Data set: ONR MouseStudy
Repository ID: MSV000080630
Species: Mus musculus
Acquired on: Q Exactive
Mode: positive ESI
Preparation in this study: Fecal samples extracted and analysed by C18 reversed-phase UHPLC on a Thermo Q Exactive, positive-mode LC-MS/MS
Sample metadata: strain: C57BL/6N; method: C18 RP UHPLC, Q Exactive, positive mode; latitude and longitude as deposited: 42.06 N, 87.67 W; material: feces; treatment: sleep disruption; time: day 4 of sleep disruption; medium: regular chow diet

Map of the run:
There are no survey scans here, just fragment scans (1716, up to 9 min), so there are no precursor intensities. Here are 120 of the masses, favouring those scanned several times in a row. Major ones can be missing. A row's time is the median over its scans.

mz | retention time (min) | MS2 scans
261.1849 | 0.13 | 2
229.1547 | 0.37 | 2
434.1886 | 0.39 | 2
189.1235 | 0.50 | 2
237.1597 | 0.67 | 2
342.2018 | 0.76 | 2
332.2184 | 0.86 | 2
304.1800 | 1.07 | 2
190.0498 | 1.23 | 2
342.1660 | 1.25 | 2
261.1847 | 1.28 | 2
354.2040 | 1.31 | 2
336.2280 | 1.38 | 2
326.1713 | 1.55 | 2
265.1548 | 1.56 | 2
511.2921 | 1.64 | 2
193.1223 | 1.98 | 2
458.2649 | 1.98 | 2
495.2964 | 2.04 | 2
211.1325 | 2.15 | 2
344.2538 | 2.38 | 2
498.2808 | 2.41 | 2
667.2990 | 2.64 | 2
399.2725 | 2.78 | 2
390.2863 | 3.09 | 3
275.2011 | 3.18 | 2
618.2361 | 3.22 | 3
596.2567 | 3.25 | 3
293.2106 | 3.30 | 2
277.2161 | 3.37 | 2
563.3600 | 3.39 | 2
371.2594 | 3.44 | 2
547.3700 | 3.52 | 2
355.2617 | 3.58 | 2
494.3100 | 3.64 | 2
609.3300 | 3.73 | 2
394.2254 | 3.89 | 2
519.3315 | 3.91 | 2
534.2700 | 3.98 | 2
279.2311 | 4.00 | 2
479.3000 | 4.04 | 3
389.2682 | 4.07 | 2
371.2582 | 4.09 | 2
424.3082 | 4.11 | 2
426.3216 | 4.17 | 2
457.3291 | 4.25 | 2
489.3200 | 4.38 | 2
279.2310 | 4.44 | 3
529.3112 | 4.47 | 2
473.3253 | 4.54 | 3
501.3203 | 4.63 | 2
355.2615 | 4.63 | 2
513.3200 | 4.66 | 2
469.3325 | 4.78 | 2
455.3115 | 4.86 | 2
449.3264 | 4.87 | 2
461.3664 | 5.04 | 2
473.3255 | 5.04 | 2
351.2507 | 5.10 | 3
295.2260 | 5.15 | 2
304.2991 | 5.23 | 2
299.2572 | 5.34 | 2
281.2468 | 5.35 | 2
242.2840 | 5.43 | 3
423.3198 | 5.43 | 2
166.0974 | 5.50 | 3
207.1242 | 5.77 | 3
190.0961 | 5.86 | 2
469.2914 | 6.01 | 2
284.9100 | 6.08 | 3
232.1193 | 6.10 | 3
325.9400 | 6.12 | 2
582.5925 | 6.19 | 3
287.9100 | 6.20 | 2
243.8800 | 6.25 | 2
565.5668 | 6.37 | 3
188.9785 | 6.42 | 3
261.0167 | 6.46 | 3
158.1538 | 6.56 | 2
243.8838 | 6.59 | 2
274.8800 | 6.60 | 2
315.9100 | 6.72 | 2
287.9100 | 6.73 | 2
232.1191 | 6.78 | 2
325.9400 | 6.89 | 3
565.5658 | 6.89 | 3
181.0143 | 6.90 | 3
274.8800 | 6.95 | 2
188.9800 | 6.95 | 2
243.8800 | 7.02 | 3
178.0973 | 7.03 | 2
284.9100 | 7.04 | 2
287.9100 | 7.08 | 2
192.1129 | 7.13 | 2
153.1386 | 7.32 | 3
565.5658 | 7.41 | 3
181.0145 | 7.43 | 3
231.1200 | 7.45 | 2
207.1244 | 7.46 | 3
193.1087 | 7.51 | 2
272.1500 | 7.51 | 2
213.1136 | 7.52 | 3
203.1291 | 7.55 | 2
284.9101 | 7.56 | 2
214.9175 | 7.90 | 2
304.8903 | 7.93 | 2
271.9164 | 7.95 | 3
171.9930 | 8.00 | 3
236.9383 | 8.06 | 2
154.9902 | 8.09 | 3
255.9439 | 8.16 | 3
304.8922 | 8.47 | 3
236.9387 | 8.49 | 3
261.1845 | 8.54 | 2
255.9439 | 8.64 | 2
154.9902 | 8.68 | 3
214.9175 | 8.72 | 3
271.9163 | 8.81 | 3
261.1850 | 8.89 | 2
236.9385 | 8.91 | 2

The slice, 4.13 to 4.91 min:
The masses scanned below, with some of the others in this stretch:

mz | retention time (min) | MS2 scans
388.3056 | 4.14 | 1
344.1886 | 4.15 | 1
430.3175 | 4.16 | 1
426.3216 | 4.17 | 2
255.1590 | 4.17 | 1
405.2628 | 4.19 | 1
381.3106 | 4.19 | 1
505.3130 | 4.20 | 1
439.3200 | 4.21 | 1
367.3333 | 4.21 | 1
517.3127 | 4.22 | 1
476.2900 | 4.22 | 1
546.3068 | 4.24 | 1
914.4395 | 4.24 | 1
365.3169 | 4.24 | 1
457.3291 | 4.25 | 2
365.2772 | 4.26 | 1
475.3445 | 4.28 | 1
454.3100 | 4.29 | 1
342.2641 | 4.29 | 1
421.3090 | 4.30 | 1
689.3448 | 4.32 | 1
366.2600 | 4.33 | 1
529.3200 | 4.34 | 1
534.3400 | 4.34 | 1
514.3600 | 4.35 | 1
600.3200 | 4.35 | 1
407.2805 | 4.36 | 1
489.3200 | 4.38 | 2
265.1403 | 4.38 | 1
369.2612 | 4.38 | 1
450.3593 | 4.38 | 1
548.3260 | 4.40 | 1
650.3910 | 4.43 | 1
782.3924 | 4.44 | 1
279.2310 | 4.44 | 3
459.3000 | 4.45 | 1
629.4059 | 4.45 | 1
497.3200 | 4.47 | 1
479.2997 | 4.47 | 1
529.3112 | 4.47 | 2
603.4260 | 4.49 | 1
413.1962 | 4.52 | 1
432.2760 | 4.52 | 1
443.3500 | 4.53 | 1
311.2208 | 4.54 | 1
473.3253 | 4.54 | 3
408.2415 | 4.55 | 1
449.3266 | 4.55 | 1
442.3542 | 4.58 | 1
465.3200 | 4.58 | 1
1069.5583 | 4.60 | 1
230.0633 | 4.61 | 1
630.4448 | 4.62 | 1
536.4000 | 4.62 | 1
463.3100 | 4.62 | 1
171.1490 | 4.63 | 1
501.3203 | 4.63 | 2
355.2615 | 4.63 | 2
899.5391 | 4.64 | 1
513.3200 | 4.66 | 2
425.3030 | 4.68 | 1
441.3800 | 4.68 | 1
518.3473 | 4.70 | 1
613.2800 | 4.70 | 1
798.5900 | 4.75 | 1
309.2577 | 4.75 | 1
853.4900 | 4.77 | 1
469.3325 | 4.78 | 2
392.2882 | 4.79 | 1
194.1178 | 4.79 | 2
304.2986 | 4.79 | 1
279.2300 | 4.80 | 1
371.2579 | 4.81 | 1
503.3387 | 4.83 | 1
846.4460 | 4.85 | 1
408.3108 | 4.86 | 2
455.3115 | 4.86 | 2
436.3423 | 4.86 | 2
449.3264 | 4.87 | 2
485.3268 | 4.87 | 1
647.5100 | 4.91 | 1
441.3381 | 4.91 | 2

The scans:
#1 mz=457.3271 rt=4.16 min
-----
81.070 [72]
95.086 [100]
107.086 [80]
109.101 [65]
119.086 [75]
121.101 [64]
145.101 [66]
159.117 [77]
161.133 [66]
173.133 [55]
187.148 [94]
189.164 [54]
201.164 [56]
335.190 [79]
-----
Composition C29H45O4+; not identified further. Estimated probability 1.00.
Fragment ions: 81.070 = C6H9+; 95.086 = C7H11+; 107.086 = C8H11+; 109.101 = C8H13+; 119.086 = C9H11+; 121.101 = C9H13+; 145.101 = C11H13+; 159.117 = C12H15+; 161.133 = C12H17+; 173.133 = C13H17+; 187.148 = C14H19+; 189.164 = C14H21+; 201.164 = C15H21+

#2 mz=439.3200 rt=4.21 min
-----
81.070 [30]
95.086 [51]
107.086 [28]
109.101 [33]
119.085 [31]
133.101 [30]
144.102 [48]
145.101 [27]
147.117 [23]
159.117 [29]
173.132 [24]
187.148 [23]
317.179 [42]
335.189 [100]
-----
Ion formula probably C29H43O3+. Estimated probability 0.74.
Fragment ions: 81.070 = C6H9+; 95.086 = C7H11+; 107.086 = C8H11+; 109.101 = C8H13+; 119.085 = C9H11+; 133.101 = C10H13+; 145.101 = C11H13+; 147.117 = C11H15+; 159.117 = C12H15+; 173.132 = C13H17+; 187.148 = C14H19+

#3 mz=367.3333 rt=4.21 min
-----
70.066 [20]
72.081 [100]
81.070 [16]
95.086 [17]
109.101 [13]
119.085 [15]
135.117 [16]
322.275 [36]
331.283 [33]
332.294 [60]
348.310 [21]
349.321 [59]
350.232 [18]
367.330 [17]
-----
Tentatively the lipid FA 18:2;O amide of putrescine (C22H42N2O2, [M+H]+). This scan alone may not settle the call. Estimated probability 0.70.
Fragment ions: 70.066 = C4H8N+; 72.081 = C4H10N+; 81.070 = C6H9+; 95.086 = C7H11+; 109.101 = C8H13+; 119.085 = C9H11+; 135.117 = C10H15+; 322.275 = C20H36NO2+ (C2H7N lost); 332.294 = C22H38NO+ (H2O + NH3 lost); 349.321 = C22H41N2O+ (H2O lost); 367.330 = C22H43N2O2+ precursor

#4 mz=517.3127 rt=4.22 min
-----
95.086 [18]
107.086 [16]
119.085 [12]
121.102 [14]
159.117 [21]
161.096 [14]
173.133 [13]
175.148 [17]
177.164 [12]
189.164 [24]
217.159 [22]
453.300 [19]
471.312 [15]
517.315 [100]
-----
C30H45O7+; most likely C30H44O7 as [M+H]+. No structure assigned. This scan alone may not settle the call. Estimated probability 0.73.
Fragment ions: 95.086 = C7H11+; 107.086 = C8H11+; 119.085 = C9H11+; 121.102 = C9H13+; 159.117 = C12H15+; 161.096 = C11H13O+; 173.133 = C13H17+; 175.148 = C13H19+; 177.164 = C13H21+; 189.164 = C14H21+; 217.159 = C15H21O+; 453.300 = C29H41O4+ (CH2O2 + H2O lost); 471.312 = C29H43O5+ (CH2O2 lost); 517.315 = C30H45O7+ precursor

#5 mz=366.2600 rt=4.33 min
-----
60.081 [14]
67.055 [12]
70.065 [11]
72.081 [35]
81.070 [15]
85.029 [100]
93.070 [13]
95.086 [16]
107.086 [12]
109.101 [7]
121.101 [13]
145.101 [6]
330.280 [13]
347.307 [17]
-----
Fragments with one fitting formula: 145.101 C11H13+, 121.101 C9H13+, 109.101 C8H13+, 107.086 C8H11+, 95.086 C7H11+, 93.070 C7H9+, 85.029 C4H5O2+, 81.070 C6H9+, 72.081 C4H10N+, 70.065 C4H8N+, 67.055 C5H7+, 60.081 C3H10N+. Often a marker: 85.029 (the acylcarnitine marker); isomers are possible. Ranked ion formulas (unconfirmed): C16H36N3O6+, score 0.13.

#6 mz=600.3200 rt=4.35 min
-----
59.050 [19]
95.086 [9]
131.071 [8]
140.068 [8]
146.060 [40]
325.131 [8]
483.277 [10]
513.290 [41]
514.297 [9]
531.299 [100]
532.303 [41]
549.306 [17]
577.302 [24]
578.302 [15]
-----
Fragments with one fitting formula: 131.071 C6H11O3+, 95.086 C7H11+, 59.050 C3H7O+.

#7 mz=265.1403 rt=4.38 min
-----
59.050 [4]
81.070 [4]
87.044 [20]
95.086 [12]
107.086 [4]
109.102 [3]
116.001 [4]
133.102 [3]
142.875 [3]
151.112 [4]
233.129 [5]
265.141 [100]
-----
Tentatively the lipid FA 12:2;O2 methyl ester (C13H22O4, [M+Na]+). Another ion of the same compound would help confirm this. Estimated probability 0.50.
Fragment ions: 59.050 = C3H7O+; 81.070 = C6H9+; 87.044 = C4H7O2+; 95.086 = C7H11+; 107.086 = C8H11+; 109.102 = C8H13+; 133.102 = C10H13+; 151.112 = C10H15O+; 265.141 = C13H22NaO4+ precursor

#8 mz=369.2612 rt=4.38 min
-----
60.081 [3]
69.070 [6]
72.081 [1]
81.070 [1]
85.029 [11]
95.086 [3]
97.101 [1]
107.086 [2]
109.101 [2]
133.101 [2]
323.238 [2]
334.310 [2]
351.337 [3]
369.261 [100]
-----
Ion formula probably C21H37O5+. Another ion of the same compound would help confirm this. Estimated probability 0.59.
Fragment ions: 69.070 = C5H9+; 81.070 = C6H9+; 85.029 = C4H5O2+; 95.086 = C7H11+; 97.101 = C7H13+; 107.086 = C8H11+; 109.101 = C8H13+; 133.101 = C10H13+; 369.261 = C21H37O5+ precursor

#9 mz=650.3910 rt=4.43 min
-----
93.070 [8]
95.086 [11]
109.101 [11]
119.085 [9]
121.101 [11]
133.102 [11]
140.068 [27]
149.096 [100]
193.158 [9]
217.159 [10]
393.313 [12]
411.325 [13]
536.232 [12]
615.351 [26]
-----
Ion formula probably C35H56NO10+. Estimated probability 0.55.
Fragment ions: 93.070 = C7H9+; 95.086 = C7H11+; 109.101 = C8H13+; 119.085 = C9H11+; 121.101 = C9H13+; 133.102 = C10H13+; 149.096 = C10H13O+; 193.158 = C13H21O+; 217.159 = C15H21O+; 393.313 = C28H41O+; 411.325 = C28H43O2+; 615.351 = C35H51O9+ (H2O + NH3 lost)

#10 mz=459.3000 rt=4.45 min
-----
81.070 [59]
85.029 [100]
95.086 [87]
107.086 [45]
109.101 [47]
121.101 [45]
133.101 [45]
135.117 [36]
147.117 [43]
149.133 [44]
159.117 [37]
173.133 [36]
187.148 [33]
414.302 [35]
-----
Fragments with one fitting formula: 173.133 C13H17+, 159.117 C12H15+, 149.133 C11H17+, 147.117 C11H15+, 135.117 C10H15+, 133.101 C10H13+, 121.101 C9H13+, 109.101 C8H13+, 107.086 C8H11+, 95.086 C7H11+, 85.029 C4H5O2+, 81.070 C6H9+. Ranked ion formulas (unconfirmed): C30H39N2O2+, score 0.29.

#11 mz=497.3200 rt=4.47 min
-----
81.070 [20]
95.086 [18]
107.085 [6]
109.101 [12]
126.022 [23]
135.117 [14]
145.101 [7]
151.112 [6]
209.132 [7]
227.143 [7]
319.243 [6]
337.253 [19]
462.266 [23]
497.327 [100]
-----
Fragments with one fitting formula: 145.101 C11H13+, 135.117 C10H15+, 109.101 C8H13+, 107.085 C8H11+, 95.086 C7H11+, 81.070 C6H9+.

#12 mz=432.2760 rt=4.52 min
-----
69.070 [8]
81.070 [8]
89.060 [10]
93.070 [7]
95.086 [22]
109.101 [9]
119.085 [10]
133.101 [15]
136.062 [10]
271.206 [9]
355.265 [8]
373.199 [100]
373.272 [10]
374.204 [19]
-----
Fragments with one fitting formula: 133.101 C10H13+, 119.085 C9H11+, 109.101 C8H13+, 95.086 C7H11+, 93.070 C7H9+, 89.060 C4H9O2+, 81.070 C6H9+, 69.070 C5H9+. Ranked ion formulas (unconfirmed): C25H38NO5+, score 0.37.

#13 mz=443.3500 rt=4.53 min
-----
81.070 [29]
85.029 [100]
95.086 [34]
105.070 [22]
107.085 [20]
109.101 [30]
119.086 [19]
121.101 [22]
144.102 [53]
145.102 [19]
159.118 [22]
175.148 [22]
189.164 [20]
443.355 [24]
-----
C29H47O3+; most likely C29H46O3 as [M+H]+. No structure assigned. Estimated probability 0.70.
Fragment ions: 81.070 = C6H9+; 85.029 = C4H5O2+; 95.086 = C7H11+; 105.070 = C8H9+; 107.085 = C8H11+; 109.101 = C8H13+; 119.086 = C9H11+; 121.101 = C9H13+; 145.102 = C11H13+; 159.118 = C12H15+; 175.148 = C13H19+; 189.164 = C14H21+; 443.355 = C29H47O3+ precursor

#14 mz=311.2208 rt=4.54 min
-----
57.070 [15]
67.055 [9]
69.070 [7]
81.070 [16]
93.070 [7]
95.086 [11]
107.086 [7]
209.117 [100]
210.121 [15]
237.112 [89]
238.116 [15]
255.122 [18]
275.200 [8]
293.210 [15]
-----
Ion formula probably C18H31O4+. This scan alone may not settle the call. Estimated probability 0.89.
Fragment ions: 57.070 = C4H9+; 67.055 = C5H7+; 69.070 = C5H9+; 81.070 = C6H9+; 93.070 = C7H9+; 95.086 = C7H11+; 107.086 = C8H11+; 209.117 = C12H17O3+; 275.200 = C18H27O2+ (2 H2O lost); 293.210 = C18H29O3+ (H2O lost)

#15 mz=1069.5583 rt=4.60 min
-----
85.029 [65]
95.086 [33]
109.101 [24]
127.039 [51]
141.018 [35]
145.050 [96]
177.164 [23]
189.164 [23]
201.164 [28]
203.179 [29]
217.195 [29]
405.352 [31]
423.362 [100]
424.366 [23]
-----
Likely Soyasaponin bg, CC1=C(O)C(=O)CC(OC2CC(C)(C)CC3C4=CCC5C6(C)CCC(OC7OC(C(=O)O)C(O)C(O)C7OC7OC(CO)C(O)C(O)C7OC7OC(C)C(O)C(O)C7O)C(C)(CO)C6CCC5(C)C4(C)CCC23C)O1 or a close isomer (C54H84O21, [M+H]+). Estimated probability 0.89.
Fragment ions: 85.029 = C4H5O2+; 95.086 = C7H11+; 109.101 = C8H13+; 127.039 = C6H7O3+; 141.018 = C6H5O4+; 145.050 = C6H9O4+; 177.164 = C13H21+; 189.164 = C14H21+; 201.164 = C15H21+; 203.179 = C15H23+; 217.195 = C16H25+; 405.352 = C30H45+; 423.362 = C30H47O+
Candidates, with the chance of each: Soyasaponin bg, CC1=C(O)C(=O)CC(OC2CC(C)(C)CC3C4=CCC5C6(C)CCC(OC7OC(C(=O)O)C(O)C(O)C7OC7OC(CO)C(O)C(O)C7OC7OC(C)C(O)C(O)C7O)C(C)(CO)C6CCC5(C)C4(C)CCC23C)O1 as [M+H]+ 21%; Primulic acid, CC1OC(OC2C(OC3CCC4(C)C(CCC5(C)C4CC=C4C6CC(C)(C)CCC6(CO)C(O)CC45C)C3(C)C)OC(C(=O)O)C(OC3OC(COC4OC(CO)C(O)C(O)C4O)C(O)C(O)C3O)C2O)C(O)C(O)C1O as [M+H-2H2O]+ 3%; none of these 76%

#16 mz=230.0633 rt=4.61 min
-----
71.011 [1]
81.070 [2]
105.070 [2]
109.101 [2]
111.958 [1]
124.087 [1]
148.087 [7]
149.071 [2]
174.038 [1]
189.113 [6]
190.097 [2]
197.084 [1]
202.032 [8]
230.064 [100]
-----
Ion formula probably C13H12NOS+.

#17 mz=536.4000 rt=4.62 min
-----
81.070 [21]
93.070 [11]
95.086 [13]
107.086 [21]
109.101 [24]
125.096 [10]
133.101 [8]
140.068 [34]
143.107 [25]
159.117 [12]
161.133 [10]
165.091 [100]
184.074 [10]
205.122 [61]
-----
Fragments with one fitting formula: 161.133 C12H17+, 159.117 C12H15+, 133.101 C10H13+, 109.101 C8H13+, 107.086 C8H11+, 95.086 C7H11+, 93.070 C7H9+, 81.070 C6H9+.

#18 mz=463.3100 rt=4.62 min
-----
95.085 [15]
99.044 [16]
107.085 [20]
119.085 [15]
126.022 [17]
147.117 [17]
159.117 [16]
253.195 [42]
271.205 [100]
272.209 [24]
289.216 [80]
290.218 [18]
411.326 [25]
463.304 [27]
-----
Fragments with one fitting formula: 159.117 C12H15+, 147.117 C11H15+, 119.085 C9H11+, 107.085 C8H11+, 95.085 C7H11+.

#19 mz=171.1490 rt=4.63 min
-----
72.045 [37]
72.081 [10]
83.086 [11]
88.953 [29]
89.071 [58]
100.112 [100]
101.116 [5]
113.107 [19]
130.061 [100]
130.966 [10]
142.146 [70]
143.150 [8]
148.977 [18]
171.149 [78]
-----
C9H19N2O+; most likely C9H18N2O as [M+H]+. No structure assigned. Estimated probability 0.81.
Fragment ions: 72.045 = C3H6NO+ (C6H13N lost); 72.081 = C4H10N+ (C5H9NO lost); 83.086 = C6H11+ (C3H8N2O lost); 89.071 = C3H9N2O+ (C6H10 lost); 100.112 = C6H14N+ (C3H5NO lost); 113.107 = C6H13N2+ (C3H6O lost); 171.149 = C9H19N2O+ precursor
Candidates for C9H18N2O [M+H]+, with the chance of each: 2-amino-N-cyclohexylpropanamide, CC(N)C(=O)NC1CCCCC1 25%; 1-Cyclohexyl-3-ethylurea, CCNC(=O)NC1CCCCC1 12%; none of these 63%

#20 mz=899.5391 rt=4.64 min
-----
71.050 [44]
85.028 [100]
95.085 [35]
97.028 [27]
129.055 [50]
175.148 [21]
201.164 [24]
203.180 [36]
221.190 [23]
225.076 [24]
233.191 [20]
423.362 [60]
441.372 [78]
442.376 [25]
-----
C47H79O16+; most likely C47H78O16 as [M+H]+. No structure assigned. Estimated probability 0.85. Class: Prenol lipids.
Fragment ions: 71.050 = C4H7O+; 85.028 = C4H5O2+; 95.085 = C7H11+; 97.028 = C5H5O2+; 129.055 = C6H9O3+; 175.148 = C13H19+; 201.164 = C15H21+; 203.180 = C15H23+; 221.190 = C15H25O+; 225.076 = C11H13O5+; 233.191 = C16H25O+; 423.362 = C30H47O+; 441.372 = C30H49O2+
Candidates for C47H78O16 [M+H]+, with the chance of each: CC1OC(OC2C(OC3C(OC4CCC5(C)C(CCC6(C)C5CC=C5C7CC(C)(C)CC(O)C7(C)CCC56C)C4(C)CO)OC(CO)C(O)C3O)OCC(O)C2O)C(O)C(O)C1O 18%; CC1OC(OC2COC(OC3C(OC4C(O)CC5(C)C(CCC6(C)C5CC=C5C7CC(C)(C)CCC7(CO)CCC56C)C4(C)C)OC(CO)C(O)C3O)C(O)C2O)C(O)C(O)C1O 10%; Ardisianoside c, CC1OC(OC2C(OC3COC(OC4CCC5(C)C(CCC6(C)C5CCC57OCC8(CCC(C)(C)CC85)C(O)CC67C)C4(C)C)C(O)C3O)OC(CO)C(O)C2O)C(O)C(O)C1O 4%; Melilotoside C, CC1OC(OC2C(OC3C(OC4CCC5(C)C(CCC6(C)C5CC=C5C7CC(C)(C)CC(O)C7(C)CCC56C)C4(C)CO)OCC(O)C3O)OC(CO)C(O)C2O)C(O)C(O)C1O 4%; none of these 64%

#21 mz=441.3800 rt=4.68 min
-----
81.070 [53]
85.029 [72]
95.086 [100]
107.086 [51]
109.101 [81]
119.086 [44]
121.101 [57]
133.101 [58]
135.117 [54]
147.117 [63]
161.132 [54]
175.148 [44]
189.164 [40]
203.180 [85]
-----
Fragments with one fitting formula: 161.132 C12H17+, 147.117 C11H15+, 135.117 C10H15+, 133.101 C10H13+, 121.101 C9H13+, 119.086 C9H11+, 109.101 C8H13+, 107.086 C8H11+, 95.086 C7H11+, 85.029 C4H5O2+, 81.070 C6H9+. Ranked ion formulas (unconfirmed): C24H49N4O3+, score 0.27.

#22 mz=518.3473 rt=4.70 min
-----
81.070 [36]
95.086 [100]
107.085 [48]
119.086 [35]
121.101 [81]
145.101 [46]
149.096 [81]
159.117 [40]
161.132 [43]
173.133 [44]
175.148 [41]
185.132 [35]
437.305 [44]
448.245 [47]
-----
Ion formula probably C30H48NO6+. Estimated probability 0.78.
Fragment ions: 81.070 = C6H9+; 95.086 = C7H11+; 107.085 = C8H11+; 119.086 = C9H11+; 121.101 = C9H13+; 145.101 = C11H13+; 149.096 = C10H13O+; 159.117 = C12H15+; 161.132 = C12H17+; 173.133 = C13H17+; 175.148 = C13H19+; 185.132 = C14H17+; 437.305 = C29H41O3+

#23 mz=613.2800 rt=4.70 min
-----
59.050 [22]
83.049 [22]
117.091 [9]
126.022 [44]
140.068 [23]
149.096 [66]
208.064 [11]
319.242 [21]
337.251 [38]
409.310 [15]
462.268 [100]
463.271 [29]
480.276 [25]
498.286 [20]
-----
Tentatively 3-Sulfocholyltaurine, CC(CCC(=O)NCCS(=O)(=O)O)C1CCC2C3C(O)CC4CC(OS(=O)(=O)O)CCC4(C)C3CC(O)C12C or a related isomer (C26H45NO10S2, [M+NH4]+). Estimated probability 0.51. Class: Steroids and steroid derivatives. This scan alone may not settle the call.
Fragment ions: 59.050 = C3H7O+; 83.049 = C5H7O+; 117.091 = C6H13O2+; 126.022 = C2H8NO3S+; 149.096 = C10H13O+; 208.064 = C7H14NO4S+; 409.310 = C20H45N2O4S+; 462.268 = C22H40NO9+
Candidates for C26H45NO10S2 [M+NH4]+, with the chance of each: 3-Sulfocholyltaurine, CC(CCC(=O)NCCS(=O)(=O)O)C1CCC2C3C(O)CC4CC(OS(=O)(=O)O)CCC4(C)C3CC(O)C12C 22%; CC(CCC(=O)NCCS(=O)(=O)O)C1CCC2C3C(OS(=O)(=O)O)CC4CC(O)CCC4(C)C3CC(O)C12C 11%; none of these 67%

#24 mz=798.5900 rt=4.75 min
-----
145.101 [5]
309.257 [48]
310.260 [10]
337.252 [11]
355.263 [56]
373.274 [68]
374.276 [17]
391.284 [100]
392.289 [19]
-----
Tentatively 12-Ketolithocholic acid, CC(CCC(=O)O)C1CCC2C3CCC4CC(O)CCC4(C)C3CC(=O)C12C or a related isomer (C24H38O4, [2M+NH4]+). Another ion of the same compound would help confirm this. Estimated probability 0.69.
Fragment ions: 145.101 = C11H13+; 309.257 = C23H33+; 337.252 = C24H33O+; 355.263 = C24H35O2+; 373.274 = C24H37O3+; 391.284 = C24H39O4+

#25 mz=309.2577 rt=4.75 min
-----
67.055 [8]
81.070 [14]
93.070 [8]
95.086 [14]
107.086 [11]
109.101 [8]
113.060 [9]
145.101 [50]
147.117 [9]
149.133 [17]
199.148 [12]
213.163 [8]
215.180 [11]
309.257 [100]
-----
Ion formula probably C23H33+. Estimated probability 0.72.
Fragment ions: 67.055 = C5H7+; 81.070 = C6H9+; 93.070 = C7H9+; 95.086 = C7H11+; 107.086 = C8H11+; 109.101 = C8H13+; 145.101 = C11H13+; 147.117 = C11H15+; 149.133 = C11H17+; 199.148 = C15H19+; 213.163 = C16H21+ (C7H12 lost); 215.180 = C16H23+ (C7H10 lost); 309.257 = C23H33+ precursor

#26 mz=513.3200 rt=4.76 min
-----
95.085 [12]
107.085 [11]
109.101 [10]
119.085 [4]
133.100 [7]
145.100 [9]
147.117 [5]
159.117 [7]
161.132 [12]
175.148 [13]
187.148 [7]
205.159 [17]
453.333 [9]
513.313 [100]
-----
Ranked ion formulas (unconfirmed): C31H45O6+, score 0.64. Under C31H45O6+: peaks explained: 205.159 C14H21O+, 187.148 C14H19+, 175.148 C13H19+, 161.132 C12H17+, 159.117 C12H15+, 147.117 C11H15+, 145.100 C11H13+, 133.100 C10H13+, 119.085 C9H11+, 109.101 C8H13+, 107.085 C8H11+, 95.085 C7H11+. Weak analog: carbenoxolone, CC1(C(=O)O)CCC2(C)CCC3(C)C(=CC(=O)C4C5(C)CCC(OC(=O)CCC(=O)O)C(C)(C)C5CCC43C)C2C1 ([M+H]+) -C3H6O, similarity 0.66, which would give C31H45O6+.

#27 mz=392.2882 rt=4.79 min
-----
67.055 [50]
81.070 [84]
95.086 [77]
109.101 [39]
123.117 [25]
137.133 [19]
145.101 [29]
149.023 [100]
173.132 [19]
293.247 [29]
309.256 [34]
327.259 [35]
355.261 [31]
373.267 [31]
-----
Likely 12-Ketolithocholic acid, CC(CCC(=O)O)C1CCC2C3CCC4CC(O)CCC4(C)C3CC(=O)C12C or a close isomer (C24H38O4, [M+H]+). Estimated probability 0.81. Class: Steroids and steroid derivatives. What was isolated is the M+1 isotope of that ion.

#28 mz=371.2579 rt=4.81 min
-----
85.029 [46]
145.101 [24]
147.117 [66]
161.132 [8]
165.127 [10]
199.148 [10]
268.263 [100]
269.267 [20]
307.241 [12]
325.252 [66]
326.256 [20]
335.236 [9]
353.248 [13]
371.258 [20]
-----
Composition C24H35O3+; not identified further. Estimated probability 1.00. Class: Steroids and steroid derivatives. Possibly formed in the source.
Fragment ions: 85.029 = C4H5O2+; 145.101 = C11H13+; 147.117 = C11H15+; 161.132 = C12H17+; 165.127 = C11H17O+; 199.148 = C15H19+; 307.241 = C23H31+ (CH2O2 + H2O lost); 325.252 = C23H33O+ (CH2O2 lost); 335.236 = C24H31O+ (2 H2O lost); 353.248 = C24H33O2+ (H2O lost); 371.258 = C24H35O3+ precursor

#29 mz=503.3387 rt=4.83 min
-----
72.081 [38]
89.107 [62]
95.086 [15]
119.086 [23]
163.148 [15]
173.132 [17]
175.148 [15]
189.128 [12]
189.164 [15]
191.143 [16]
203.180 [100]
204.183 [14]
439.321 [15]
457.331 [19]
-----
Likely Medicagenic acid, CC1(C)CCC2(C(=O)O)CCC3(C)C(=CCC4C5(C)CC(O)C(O)C(C)(C(=O)O)C5CCC43C)C2C1 or a close isomer (C30H46O6, [M+H]+). Estimated probability 0.81. Class: Prenol lipids.
Fragment ions: 95.086 = C7H11+; 119.086 = C9H11+; 163.148 = C12H19+; 173.132 = C13H17+; 175.148 = C13H19+; 189.128 = C13H17O+; 189.164 = C14H21+; 191.143 = C13H19O+; 203.180 = C15H23+; 439.321 = C29H43O3+ (CH2O2 + H2O lost); 457.331 = C29H45O4+ (CH2O2 lost)
Candidates for C30H46O6 [M+H]+, with the chance of each: Medicagenic acid, CC1(C)CCC2(C(=O)O)CCC3(C)C(=CCC4C5(C)CC(O)C(O)C(C)(C(=O)O)C5CCC43C)C2C1 49%; none of these 51%

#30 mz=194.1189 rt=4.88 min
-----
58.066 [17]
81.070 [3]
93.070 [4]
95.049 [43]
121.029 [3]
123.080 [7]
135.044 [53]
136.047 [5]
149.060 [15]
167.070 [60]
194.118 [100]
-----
C11H16NO2+; most likely C11H15NO2 as [M+H]+. No structure assigned. Estimated probability 0.85.
Fragment ions: 58.066 = C3H8N+; 81.070 = C6H9+; 93.070 = C7H9+; 95.049 = C6H7O+ (C5H9NO lost); 121.029 = C7H5O2+ (C4H11N lost); 123.080 = C8H11O+ (C3H5NO lost); 135.044 = C8H7O2+ (C3H9N lost); 149.060 = C9H9O2+ (C2H7N lost); 194.118 = C11H16NO2+ precursor

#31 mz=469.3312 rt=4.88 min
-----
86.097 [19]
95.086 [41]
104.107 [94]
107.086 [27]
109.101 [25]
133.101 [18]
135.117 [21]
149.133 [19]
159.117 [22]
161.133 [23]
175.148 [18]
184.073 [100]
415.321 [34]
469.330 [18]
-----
Fragments with one fitting formula: 161.133 C12H17+, 159.117 C12H15+, 149.133 C11H17+, 135.117 C10H15+, 133.101 C10H13+, 109.101 C8H13+, 107.086 C8H11+, 104.107 C5H14NO+, 95.086 C7H11+, 86.097 C5H12N+. Often a marker: 104.107 (choline); isomers are possible.

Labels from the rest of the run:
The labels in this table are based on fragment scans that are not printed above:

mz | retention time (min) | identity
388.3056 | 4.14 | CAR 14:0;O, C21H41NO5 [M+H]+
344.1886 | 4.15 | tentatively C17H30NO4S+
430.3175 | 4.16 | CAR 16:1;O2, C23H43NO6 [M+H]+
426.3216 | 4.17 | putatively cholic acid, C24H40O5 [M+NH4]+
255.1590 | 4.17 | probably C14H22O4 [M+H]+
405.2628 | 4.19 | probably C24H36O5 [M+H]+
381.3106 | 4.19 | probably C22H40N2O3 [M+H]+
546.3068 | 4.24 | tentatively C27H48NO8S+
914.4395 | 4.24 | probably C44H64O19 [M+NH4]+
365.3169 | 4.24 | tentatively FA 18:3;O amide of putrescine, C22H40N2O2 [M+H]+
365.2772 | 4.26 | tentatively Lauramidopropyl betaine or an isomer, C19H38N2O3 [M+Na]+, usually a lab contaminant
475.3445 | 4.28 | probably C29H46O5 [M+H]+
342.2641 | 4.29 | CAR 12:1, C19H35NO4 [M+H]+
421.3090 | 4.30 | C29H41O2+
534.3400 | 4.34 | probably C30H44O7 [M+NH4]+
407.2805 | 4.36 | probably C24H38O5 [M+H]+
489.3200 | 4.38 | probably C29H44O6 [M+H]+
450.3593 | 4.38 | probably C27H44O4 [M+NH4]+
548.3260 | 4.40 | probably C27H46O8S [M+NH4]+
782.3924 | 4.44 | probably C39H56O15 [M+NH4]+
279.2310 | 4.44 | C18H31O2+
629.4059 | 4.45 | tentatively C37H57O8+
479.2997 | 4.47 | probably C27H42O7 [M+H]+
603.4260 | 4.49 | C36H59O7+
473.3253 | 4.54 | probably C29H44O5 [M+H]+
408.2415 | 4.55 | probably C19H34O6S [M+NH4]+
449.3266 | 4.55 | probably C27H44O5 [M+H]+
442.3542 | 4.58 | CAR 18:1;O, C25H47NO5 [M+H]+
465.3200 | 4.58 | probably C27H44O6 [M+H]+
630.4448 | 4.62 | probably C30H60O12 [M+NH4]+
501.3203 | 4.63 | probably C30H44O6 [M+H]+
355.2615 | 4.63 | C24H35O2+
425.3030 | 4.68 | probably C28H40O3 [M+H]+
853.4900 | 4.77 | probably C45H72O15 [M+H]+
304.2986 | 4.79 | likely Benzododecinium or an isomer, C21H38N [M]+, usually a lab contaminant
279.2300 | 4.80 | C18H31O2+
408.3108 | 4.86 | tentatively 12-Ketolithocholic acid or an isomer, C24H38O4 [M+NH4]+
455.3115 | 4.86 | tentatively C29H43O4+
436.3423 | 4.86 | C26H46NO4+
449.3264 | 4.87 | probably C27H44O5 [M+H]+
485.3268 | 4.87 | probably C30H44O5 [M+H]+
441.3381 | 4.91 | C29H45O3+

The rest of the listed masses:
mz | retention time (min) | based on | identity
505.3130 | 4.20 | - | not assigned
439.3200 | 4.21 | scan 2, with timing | probably [M+H-2H2O]+ of the molecule that gives 475.3445 (C29H46O5)
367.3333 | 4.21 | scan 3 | tentatively FA 18:2;O amide of putrescine, C22H42N2O2 [M+H]+
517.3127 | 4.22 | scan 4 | probably C30H44O7 [M+H]+
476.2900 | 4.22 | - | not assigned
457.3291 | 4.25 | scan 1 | C29H45O4+
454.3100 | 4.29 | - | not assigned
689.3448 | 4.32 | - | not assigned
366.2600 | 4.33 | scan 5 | not assigned
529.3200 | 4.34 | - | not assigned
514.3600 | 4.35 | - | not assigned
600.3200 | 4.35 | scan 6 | not assigned
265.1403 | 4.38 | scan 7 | tentatively FA 12:2;O2 methyl ester, C13H22O4 [M+Na]+
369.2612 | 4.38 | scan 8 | tentatively C21H37O5+
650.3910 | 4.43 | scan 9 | tentatively C35H56NO10+
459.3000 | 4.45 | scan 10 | not assigned
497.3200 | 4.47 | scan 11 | not assigned
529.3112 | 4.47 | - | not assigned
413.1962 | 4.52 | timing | probably [M+Na]+ of the molecule that gives 408.2415 (C19H34O6S)
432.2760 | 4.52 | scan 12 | not assigned
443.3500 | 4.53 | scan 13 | probably C29H46O3 [M+H]+
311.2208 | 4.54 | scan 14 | tentatively C18H31O4+
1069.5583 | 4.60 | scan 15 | likely Soyasaponin bg or an isomer, C54H84O21 [M+H]+
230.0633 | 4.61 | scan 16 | tentatively C13H12NOS+
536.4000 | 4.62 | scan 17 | not assigned
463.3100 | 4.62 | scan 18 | not assigned
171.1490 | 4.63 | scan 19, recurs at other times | probably C9H18N2O [M+H]+ (perhaps background, or a peak's tail)
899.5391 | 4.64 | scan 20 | probably C47H78O16 [M+H]+
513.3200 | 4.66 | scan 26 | not assigned
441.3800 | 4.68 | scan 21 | not assigned
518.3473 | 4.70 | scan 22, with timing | probably [M+NH4]+ of the molecule that gives 501.3203 (C30H44O6)
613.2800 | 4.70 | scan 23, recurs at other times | tentatively 3-Sulfocholyltaurine or an isomer, C26H45NO10S2 [M+NH4]+ (perhaps background, or a peak's tail)
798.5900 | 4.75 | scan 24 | tentatively 12-Ketolithocholic acid or an isomer, C24H38O4 [2M+NH4]+
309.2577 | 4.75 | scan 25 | tentatively C23H33+
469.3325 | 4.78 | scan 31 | not assigned
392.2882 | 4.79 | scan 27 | perhaps an isotope peak of C24H39O4+
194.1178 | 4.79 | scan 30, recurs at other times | probably C11H15NO2 [M+H]+ (perhaps background, or a peak's tail)
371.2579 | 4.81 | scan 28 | C24H35O3+
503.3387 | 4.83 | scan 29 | likely Medicagenic acid or an isomer, C30H46O6 [M+H]+
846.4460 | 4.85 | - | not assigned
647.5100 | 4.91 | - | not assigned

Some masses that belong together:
- At 4.28 min, 2 masses probably come from one molecule, C29H46O5: 475.3445 [M+H]+ and 439.3200 [M+H-2H2O]+.
- At 4.55 min, 2 masses probably come from one molecule, C19H34O6S: 408.2415 [M+NH4]+ and 413.1962 [M+Na]+.
- At 4.63 min, 2 masses probably come from one molecule, C30H44O6: 501.3203 [M+H]+ and 518.3473 [M+NH4]+.